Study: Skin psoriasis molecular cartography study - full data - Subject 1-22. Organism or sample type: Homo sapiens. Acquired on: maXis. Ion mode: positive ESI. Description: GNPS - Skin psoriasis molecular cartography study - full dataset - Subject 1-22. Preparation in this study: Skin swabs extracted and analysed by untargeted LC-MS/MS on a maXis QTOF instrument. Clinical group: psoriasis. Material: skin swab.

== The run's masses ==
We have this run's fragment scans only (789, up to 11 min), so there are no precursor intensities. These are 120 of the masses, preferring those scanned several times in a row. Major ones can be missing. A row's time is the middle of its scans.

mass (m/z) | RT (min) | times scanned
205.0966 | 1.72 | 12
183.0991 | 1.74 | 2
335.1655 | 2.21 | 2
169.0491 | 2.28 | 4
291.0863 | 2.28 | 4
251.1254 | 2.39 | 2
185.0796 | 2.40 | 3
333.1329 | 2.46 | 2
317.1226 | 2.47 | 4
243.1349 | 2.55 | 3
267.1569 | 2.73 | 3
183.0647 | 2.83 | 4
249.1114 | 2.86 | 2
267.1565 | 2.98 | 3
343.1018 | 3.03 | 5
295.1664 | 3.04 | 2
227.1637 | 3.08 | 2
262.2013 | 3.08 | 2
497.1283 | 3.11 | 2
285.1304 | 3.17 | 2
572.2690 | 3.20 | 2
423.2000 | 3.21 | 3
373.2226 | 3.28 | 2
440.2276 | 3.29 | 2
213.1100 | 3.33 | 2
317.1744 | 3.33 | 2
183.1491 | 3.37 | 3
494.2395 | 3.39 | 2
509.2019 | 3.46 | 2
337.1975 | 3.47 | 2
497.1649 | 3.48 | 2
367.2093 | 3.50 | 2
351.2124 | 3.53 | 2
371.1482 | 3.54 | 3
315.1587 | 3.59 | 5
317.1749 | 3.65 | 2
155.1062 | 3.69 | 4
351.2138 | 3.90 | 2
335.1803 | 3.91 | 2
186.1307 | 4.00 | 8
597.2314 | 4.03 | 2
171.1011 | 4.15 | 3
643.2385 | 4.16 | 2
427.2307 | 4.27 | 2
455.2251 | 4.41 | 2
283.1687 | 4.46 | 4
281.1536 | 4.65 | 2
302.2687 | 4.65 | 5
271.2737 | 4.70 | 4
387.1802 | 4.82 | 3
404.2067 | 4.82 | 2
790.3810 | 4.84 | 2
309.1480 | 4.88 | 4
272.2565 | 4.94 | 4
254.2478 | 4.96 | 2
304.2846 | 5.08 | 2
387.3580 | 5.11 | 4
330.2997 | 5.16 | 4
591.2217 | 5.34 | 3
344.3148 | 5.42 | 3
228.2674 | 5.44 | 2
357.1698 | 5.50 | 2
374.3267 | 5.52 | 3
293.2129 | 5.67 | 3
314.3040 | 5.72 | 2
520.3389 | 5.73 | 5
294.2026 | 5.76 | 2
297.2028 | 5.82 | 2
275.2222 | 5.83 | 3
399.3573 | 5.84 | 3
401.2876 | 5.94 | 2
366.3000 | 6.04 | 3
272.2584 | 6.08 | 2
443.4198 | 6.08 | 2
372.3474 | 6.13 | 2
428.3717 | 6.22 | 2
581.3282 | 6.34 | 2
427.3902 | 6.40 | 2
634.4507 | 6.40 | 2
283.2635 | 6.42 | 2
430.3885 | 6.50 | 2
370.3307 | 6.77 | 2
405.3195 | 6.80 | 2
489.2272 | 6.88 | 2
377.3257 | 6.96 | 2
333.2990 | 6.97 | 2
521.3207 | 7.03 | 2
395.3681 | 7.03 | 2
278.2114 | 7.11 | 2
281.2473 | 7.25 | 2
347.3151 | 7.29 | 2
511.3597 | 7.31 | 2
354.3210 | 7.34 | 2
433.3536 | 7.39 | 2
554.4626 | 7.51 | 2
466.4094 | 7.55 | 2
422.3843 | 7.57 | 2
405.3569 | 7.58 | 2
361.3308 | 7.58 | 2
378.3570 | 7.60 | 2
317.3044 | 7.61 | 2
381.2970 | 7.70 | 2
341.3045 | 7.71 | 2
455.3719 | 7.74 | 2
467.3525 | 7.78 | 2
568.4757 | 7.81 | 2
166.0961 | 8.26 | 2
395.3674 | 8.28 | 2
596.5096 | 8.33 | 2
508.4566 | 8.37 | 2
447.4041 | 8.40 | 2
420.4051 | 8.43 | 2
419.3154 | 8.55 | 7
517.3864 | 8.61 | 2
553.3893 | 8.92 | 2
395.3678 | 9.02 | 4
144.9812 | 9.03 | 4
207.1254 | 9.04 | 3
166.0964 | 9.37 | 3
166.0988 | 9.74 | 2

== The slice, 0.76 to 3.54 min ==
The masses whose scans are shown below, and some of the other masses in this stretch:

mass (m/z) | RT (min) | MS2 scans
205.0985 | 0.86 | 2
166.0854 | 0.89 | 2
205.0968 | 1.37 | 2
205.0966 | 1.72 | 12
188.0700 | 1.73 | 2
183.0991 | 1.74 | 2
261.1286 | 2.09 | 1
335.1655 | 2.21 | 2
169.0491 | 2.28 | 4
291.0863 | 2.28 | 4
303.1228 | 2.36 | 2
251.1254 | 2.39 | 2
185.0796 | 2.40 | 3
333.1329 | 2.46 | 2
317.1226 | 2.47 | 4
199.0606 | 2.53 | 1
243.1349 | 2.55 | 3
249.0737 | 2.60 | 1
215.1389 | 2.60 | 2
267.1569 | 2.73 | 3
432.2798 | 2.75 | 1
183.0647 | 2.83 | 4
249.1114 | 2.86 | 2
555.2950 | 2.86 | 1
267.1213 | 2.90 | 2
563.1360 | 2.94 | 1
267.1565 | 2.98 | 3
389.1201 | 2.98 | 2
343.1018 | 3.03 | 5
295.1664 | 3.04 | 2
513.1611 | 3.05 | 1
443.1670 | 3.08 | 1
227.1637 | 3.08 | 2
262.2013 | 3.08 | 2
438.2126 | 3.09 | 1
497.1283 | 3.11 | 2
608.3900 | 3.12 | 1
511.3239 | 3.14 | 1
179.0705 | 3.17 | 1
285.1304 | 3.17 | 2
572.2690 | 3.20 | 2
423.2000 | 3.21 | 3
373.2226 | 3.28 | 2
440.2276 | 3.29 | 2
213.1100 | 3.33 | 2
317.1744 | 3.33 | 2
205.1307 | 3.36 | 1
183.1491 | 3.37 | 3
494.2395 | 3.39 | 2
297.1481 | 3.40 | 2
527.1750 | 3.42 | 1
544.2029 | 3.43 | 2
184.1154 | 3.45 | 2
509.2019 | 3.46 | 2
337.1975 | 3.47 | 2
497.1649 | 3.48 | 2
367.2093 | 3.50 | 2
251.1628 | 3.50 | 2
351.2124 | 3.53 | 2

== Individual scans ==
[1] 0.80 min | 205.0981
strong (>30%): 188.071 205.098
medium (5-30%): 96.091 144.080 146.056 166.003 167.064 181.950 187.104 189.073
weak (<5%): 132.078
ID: [M+H]+ of C11H12N2O2; best candidate, uncertain: Tryptophan, NC(Cc1c[nH]c2ccccc12)C(=O)O. A better scan would help confirm this.
Assigned peaks:
- m/z 144.080 C10H10N+
- m/z 188.071 C11H10NO2+
- m/z 205.098 C11H13N2O2+ (precursor)
Chance of each structure for C11H12N2O2 [M+H]+:
- Tryptophan, NC(Cc1c[nH]c2ccccc12)C(=O)O: 0.69
- other: 0.31

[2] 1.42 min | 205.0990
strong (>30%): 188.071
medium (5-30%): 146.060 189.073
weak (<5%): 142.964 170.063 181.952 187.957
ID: Likely formula C11H12N2O2 ([M+H]+, ion C11H13N2O2+).
Assigned peaks:
- m/z 146.060 C9H8NO+
- m/z 188.071 C11H10NO2+
Chance of each structure for C11H12N2O2 [M+H]+:
- 2-(1H-indol-3-ylmethylamino)acetic acid, O=C(O)CNCc1c[nH]c2ccccc12: 0.20
- Tryptophan, NC(Cc1c[nH]c2ccccc12)C(=O)O: 0.04
- other: 0.76

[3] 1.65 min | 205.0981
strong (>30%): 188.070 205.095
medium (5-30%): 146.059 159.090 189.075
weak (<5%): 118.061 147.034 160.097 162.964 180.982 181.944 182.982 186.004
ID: Likely formula C11H12N2O2 ([M+H]+, ion C11H13N2O2+). A better scan would help confirm this.
Assigned peaks:
- m/z 146.059 C9H8NO+
- m/z 159.090 C10H11N2+
- m/z 188.070 C11H10NO2+
- m/z 205.095 C11H13N2O2+ (precursor)
Chance of each structure for C11H12N2O2 [M+H]+:
- Tryptophan, NC(Cc1c[nH]c2ccccc12)C(=O)O: 0.33
- 2-(1H-indol-3-ylmethylamino)acetic acid, O=C(O)CNCc1c[nH]c2ccccc12: 0.16
- other: 0.51

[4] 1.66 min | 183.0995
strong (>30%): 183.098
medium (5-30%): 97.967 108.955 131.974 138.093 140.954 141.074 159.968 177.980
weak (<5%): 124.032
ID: Tentative composition C8H16NaO3+. A better scan would help confirm this.

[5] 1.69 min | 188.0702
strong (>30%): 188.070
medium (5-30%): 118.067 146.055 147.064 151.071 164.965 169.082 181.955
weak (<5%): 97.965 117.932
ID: Elutes with scan 3, and the two masses fit one molecule, C11H12N2O2, as [M+H]+ there and [M+H-NH3]+ here. That would make the ion C11H10NO2+.

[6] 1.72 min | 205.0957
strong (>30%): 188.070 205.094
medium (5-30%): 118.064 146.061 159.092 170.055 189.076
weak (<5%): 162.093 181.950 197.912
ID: [M+H]+ of C11H12N2O2, probably Tryptophan, NC(Cc1c[nH]c2ccccc12)C(=O)O.
Assigned peaks:
- m/z 118.064 C8H8N+ (*c1c[nH]c2ccccc12)
- m/z 146.061 C9H8NO+
- m/z 159.092 C10H11N2+ tryptophan immonium
- m/z 188.070 C11H10NO2+
Chance of each structure for C11H12N2O2 [M+H]+:
- Tryptophan, NC(Cc1c[nH]c2ccccc12)C(=O)O: 0.78
- other: 0.22

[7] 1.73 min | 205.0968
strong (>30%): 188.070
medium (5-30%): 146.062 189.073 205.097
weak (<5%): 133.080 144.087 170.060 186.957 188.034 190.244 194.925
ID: Likely formula C11H12N2O2 ([M+H]+, ion C11H13N2O2+). A better scan would help confirm this.
Assigned peaks:
- m/z 188.070 C11H10NO2+
- m/z 205.097 C11H13N2O2+ (precursor)
Chance of each structure for C11H12N2O2 [M+H]+:
- 2-(1H-indol-3-ylmethylamino)acetic acid, O=C(O)CNCc1c[nH]c2ccccc12: 0.12
- Tryptophan, NC(Cc1c[nH]c2ccccc12)C(=O)O: 0.12
- Isotryptophan, NC(Cc1cc2ccccc2[nH]1)C(=O)O: 0.07
- other: 0.69

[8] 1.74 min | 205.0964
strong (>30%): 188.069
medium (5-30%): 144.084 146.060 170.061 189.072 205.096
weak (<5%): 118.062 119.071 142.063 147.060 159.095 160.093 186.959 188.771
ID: [M+H]+ of C11H12N2O2, probably Tryptophan, NC(Cc1c[nH]c2ccccc12)C(=O)O. A better scan would help confirm this.
Assigned peaks:
- m/z 146.060 C9H8NO+
- m/z 170.061 C11H8NO+
- m/z 188.069 C11H10NO2+
- m/z 205.096 C11H13N2O2+ (precursor)
Chance of each structure for C11H12N2O2 [M+H]+:
- Tryptophan, NC(Cc1c[nH]c2ccccc12)C(=O)O: 0.72
- other: 0.28

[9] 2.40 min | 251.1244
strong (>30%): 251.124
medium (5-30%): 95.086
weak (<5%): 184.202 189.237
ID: The ion is C12H20NaO4+. This ion alone may not settle the call.
Assigned peaks:
- m/z 95.086 C7H11+
- m/z 251.124 C12H20NaO4+ (precursor)

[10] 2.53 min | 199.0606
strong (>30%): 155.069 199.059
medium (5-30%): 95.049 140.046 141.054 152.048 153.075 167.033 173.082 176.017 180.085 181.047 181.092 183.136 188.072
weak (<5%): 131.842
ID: Likely formula C9H10O5 ([M+H]+, ion C9H11O5+).

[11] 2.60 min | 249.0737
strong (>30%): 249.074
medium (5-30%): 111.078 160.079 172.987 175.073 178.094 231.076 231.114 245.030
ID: Tentative composition C11H14NaO5+. This ion alone may not settle the call.

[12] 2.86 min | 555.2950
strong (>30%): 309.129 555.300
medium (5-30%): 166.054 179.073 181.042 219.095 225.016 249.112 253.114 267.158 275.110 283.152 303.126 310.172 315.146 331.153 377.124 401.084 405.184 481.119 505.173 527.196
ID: Tentative composition C23H48NaO13+. This ion alone may not settle the call.

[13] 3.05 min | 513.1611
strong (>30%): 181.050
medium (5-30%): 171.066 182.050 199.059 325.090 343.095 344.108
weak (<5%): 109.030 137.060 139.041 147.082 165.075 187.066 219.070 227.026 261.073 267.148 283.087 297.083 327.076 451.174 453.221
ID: Likely formula C23H28O13 ([M+H]+, ion C23H29O13+). Class: Tannins.
Assigned peaks:
- m/z 171.066 C8H11O4+
- m/z 181.050 C9H9O4+
- m/z 199.059 C9H11O5+
- m/z 297.083 C10H17O10+
- m/z 325.090 C15H17O8+

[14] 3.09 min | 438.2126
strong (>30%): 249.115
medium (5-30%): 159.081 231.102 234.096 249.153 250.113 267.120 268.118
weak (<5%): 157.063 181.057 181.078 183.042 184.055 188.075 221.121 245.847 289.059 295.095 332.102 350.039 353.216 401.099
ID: Tentative composition C22H32NO8+. Some main peaks are unassigned, so the spectrum may be mixed.

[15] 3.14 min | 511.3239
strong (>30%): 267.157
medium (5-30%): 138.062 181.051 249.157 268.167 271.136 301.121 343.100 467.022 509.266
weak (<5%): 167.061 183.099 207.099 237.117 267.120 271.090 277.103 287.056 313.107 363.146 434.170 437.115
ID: The ion is C26H48NaO8+. A better scan would help confirm this.
Assigned peaks:
- m/z 207.099 C10H16NaO3+
- m/z 267.120 C12H20NaO5+
- m/z 268.167 C15H24O4+•

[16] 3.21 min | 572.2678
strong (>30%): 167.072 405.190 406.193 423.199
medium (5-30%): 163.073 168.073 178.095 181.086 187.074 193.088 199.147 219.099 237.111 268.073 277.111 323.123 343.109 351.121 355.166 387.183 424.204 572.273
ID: The ion is C27H42NO12+.
Assigned peaks:
- m/z 167.072 C12H9N+•
- m/z 181.086 C10H13O3+
- m/z 193.088 C14H11N+•
- m/z 199.147 C15H19+
- m/z 237.111 C13H17O4+
- m/z 268.073 C16H12O4+•
- m/z 277.111 C18H15NO2+•
- m/z 405.190 C22H29O7+
- m/z 423.199 C22H31O8+
- m/z 572.273 C27H42NO12+ (precursor)

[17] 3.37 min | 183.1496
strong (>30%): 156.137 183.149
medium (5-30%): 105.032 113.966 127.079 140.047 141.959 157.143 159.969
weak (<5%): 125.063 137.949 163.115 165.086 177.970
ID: Tentative composition C10H19N2O+.

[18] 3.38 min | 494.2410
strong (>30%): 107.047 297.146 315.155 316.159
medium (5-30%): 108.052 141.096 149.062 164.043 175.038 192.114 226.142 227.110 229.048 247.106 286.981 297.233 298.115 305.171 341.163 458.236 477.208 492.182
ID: The ion is C25H36NO9+. A better scan would help confirm this.

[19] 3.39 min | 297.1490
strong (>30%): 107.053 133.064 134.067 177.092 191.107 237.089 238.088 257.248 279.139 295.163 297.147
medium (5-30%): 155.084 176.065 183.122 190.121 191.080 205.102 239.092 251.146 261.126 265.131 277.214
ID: The ion is C19H21O3+. May be an in-source fragment.

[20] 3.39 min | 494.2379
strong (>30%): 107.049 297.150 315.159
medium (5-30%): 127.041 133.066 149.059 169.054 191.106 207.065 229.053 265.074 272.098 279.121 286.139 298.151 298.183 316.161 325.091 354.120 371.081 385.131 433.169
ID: The ion is C25H36NO9+.
Assigned peaks:
- m/z 107.049 C7H7O+
- m/z 149.059 C9H9O2+
- m/z 191.106 C12H15O2+
- m/z 207.065 C11H11O4+
- m/z 272.098 C8H18NO9+
- m/z 279.121 C15H19O5+
- m/z 286.139 C14H22O6+•
- m/z 298.151 C11H24NO8+
- m/z 298.183 C12H28NO7+
- m/z 315.159 C19H23O4+
- m/z 325.091 C15H17O8+
- m/z 354.120 C16H20NO8+
- m/z 433.169 C22H27NO8+•

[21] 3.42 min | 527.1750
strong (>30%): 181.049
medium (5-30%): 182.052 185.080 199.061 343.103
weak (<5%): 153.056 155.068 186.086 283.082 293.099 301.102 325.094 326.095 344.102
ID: [M+H]+ of C24H30O13; a weak lead is COc1cc(C(=O)OCC2OC(Oc3cc(OC)c(OC)c(OC)c3)C(O)C(O)C2O)cc(OC)c1O or something close to it.
Assigned peaks:
- m/z 181.049 C9H9O4+
- m/z 185.080 C9H13O4+
- m/z 199.061 C9H11O5+
- m/z 343.103 C15H19O9+
Chance of each structure for C24H30O13 [M+H]+:
- COc1cc(C(=O)OCC2OC(Oc3cc(OC)c(OC)c(OC)c3)C(O)C(O)C2O)cc(OC)c1O: 0.12
- COc1cc(OC)c(OC2OC(COC(=O)c3cc(OC)c(O)c(OC)c3)C(O)C(O)C2O)c(OC)c1 (in silico): 0.04
- other: 0.84

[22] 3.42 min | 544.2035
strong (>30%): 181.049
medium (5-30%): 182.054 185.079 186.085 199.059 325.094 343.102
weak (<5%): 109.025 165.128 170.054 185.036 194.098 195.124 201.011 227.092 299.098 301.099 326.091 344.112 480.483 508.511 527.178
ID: Elutes with scan 21, and the two masses fit one molecule, C24H30O13, as [M+H]+ there and [M+NH4]+ here. [M+NH4]+ of C24H30O13; a weak lead is COc1cc(C(=O)OCC2OC(Oc3cc(OC)c(OC)c(OC)c3)C(O)C(O)C2O)cc(OC)c1O or something close to it. Class: Tannins.
Assigned peaks:
- m/z 181.049 C9H9O4+
- m/z 185.079 C9H13O4+
- m/z 199.059 C9H11O5+
- m/z 343.102 C15H19O9+
Chance of each structure for C24H30O13 [M+NH4]+:
- COc1cc(C(=O)OCC2OC(Oc3cc(OC)c(OC)c(OC)c3)C(O)C(O)C2O)cc(OC)c1O: 0.38
- other: 0.62

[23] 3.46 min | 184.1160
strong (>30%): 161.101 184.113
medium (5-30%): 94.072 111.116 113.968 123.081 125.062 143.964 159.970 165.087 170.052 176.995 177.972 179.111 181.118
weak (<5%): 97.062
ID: Small ions: 111.116 C8H15+. No confident formula. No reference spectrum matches.

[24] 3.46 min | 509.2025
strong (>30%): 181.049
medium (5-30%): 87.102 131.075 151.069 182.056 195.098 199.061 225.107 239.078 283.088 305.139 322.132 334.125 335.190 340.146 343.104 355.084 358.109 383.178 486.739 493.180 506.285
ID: Likely formula C25H32O11 ([M+H]+, ion C25H33O11+). A better scan would help confirm this.
Assigned peaks:
- m/z 181.049 C9H9O4+
- m/z 182.056 C9H10O4+•
- m/z 199.061 C9H11O5+
- m/z 239.078 C8H15O8+
- m/z 305.139 C17H21O5+
- m/z 343.104 C15H19O9+

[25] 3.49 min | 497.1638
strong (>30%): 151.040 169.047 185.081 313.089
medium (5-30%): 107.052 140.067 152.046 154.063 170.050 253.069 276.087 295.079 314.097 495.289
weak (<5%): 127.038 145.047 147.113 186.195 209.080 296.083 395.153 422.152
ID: Likely formula C23H28O12 ([M+H]+, ion C23H29O12+).
Assigned peaks:
- m/z 127.038 C6H7O3+
- m/z 151.040 C8H7O3+
- m/z 185.081 C9H13O4+
- m/z 209.080 C11H13O4+
- m/z 253.069 C12H13O6+
- m/z 295.079 C14H15O7+
- m/z 313.089 C14H17O8+
Chance of each structure for C23H28O12 [M+H]+:
- COc1cc(C(=O)OCC2OC(Oc3cc(OC)c(OC)c(OC)c3)C(O)C(O)C2O)ccc1O: 0.44
- other: 0.56

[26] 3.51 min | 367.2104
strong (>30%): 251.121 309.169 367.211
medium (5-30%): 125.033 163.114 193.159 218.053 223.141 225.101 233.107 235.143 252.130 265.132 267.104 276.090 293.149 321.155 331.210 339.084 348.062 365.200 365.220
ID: Tentative composition C18H32NaO6+. A better scan would help confirm this. Some main peaks are unassigned, so the spectrum may be mixed.

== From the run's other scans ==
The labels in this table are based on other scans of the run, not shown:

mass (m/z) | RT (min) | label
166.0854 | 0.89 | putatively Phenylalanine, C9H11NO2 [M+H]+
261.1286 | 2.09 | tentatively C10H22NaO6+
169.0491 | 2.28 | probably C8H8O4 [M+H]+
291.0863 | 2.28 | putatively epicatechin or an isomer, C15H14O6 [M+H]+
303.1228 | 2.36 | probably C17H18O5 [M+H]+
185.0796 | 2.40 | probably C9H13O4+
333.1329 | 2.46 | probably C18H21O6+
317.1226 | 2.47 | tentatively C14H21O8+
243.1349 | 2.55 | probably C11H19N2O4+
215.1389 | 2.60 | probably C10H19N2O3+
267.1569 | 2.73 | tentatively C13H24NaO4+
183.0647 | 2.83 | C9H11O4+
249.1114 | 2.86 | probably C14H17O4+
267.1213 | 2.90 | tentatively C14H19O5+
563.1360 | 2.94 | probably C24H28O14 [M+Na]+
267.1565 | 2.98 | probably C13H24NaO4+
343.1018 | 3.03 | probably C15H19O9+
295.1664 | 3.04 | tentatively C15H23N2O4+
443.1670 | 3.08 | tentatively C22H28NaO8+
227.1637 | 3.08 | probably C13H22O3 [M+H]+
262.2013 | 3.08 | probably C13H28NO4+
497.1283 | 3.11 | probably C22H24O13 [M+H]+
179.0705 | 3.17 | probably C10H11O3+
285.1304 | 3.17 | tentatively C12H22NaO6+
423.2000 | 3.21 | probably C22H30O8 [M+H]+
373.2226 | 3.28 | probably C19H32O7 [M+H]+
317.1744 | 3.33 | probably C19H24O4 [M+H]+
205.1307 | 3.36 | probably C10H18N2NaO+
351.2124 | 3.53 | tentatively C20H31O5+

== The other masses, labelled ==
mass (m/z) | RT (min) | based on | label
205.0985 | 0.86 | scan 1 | tentatively Tryptophan, C11H12N2O2 [M+H]+
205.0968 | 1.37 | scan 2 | probably C11H12N2O2 [M+H]+
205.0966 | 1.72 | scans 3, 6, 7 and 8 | likely Tryptophan, C11H12N2O2 [M+H]+
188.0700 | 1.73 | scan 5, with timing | probably [M+H-NH3]+ of the molecule that gives 205.0966 (likely Tryptophan)
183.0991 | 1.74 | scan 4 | tentatively C8H16NaO3+
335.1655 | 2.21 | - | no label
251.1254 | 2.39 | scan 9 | probably C12H20NaO4+
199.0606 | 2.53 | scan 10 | probably C9H10O5 [M+H]+
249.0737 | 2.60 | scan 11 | tentatively C11H14NaO5+
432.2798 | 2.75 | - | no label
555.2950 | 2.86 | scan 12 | tentatively C23H48NaO13+
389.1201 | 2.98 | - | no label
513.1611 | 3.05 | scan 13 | probably C23H28O13 [M+H]+
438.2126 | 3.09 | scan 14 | tentatively C22H32NO8+ (the spectrum may be mixed)
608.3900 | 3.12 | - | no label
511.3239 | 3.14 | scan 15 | probably C26H48NaO8+
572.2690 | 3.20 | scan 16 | C27H42NO12+
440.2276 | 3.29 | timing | probably [M+NH4]+ of the molecule that gives 423.2000 (C22H30O8)
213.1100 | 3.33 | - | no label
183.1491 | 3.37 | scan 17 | tentatively C10H19N2O+
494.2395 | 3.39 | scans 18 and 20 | probably C25H36NO9+
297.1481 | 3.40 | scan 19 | probably C19H21O3+
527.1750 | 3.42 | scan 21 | tentatively COc1cc(C(=O)OCC2OC(Oc3cc(OC)c(OC)c(OC)c3)C(O)C(O)C2O)cc(OC)c1O or an isomer, C24H30O13 [M+H]+
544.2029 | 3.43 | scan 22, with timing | probably [M+NH4]+ of the molecule that gives 527.1750 (C24H30O13)
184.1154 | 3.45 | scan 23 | no label
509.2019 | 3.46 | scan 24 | probably C25H32O11 [M+H]+
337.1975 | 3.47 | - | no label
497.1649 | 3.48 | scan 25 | probably C23H28O12 [M+H]+
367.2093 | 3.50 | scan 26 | tentatively C18H32NaO6+ (the spectrum may be mixed)
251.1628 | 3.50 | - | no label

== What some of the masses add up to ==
- At 1.72 min, 2 masses probably come from one molecule, likely Tryptophan (C11H12N2O2): 205.0966 [M+H]+ and 188.0700 [M+H-NH3]+.
- At 3.21 min, 2 masses probably come from one molecule, C22H30O8: 423.2000 [M+H]+ and 440.2276 [M+NH4]+.
- At 3.42 min, 2 masses probably come from one molecule, tentatively COc1cc(C(=O)OCC2OC(Oc3cc(OC)c(OC)c(OC)c3)C(O)C(O)C2O)cc(OC)c1O or an isomer (C24H30O13): 527.1750 [M+H]+ and 544.2029 [M+NH4]+.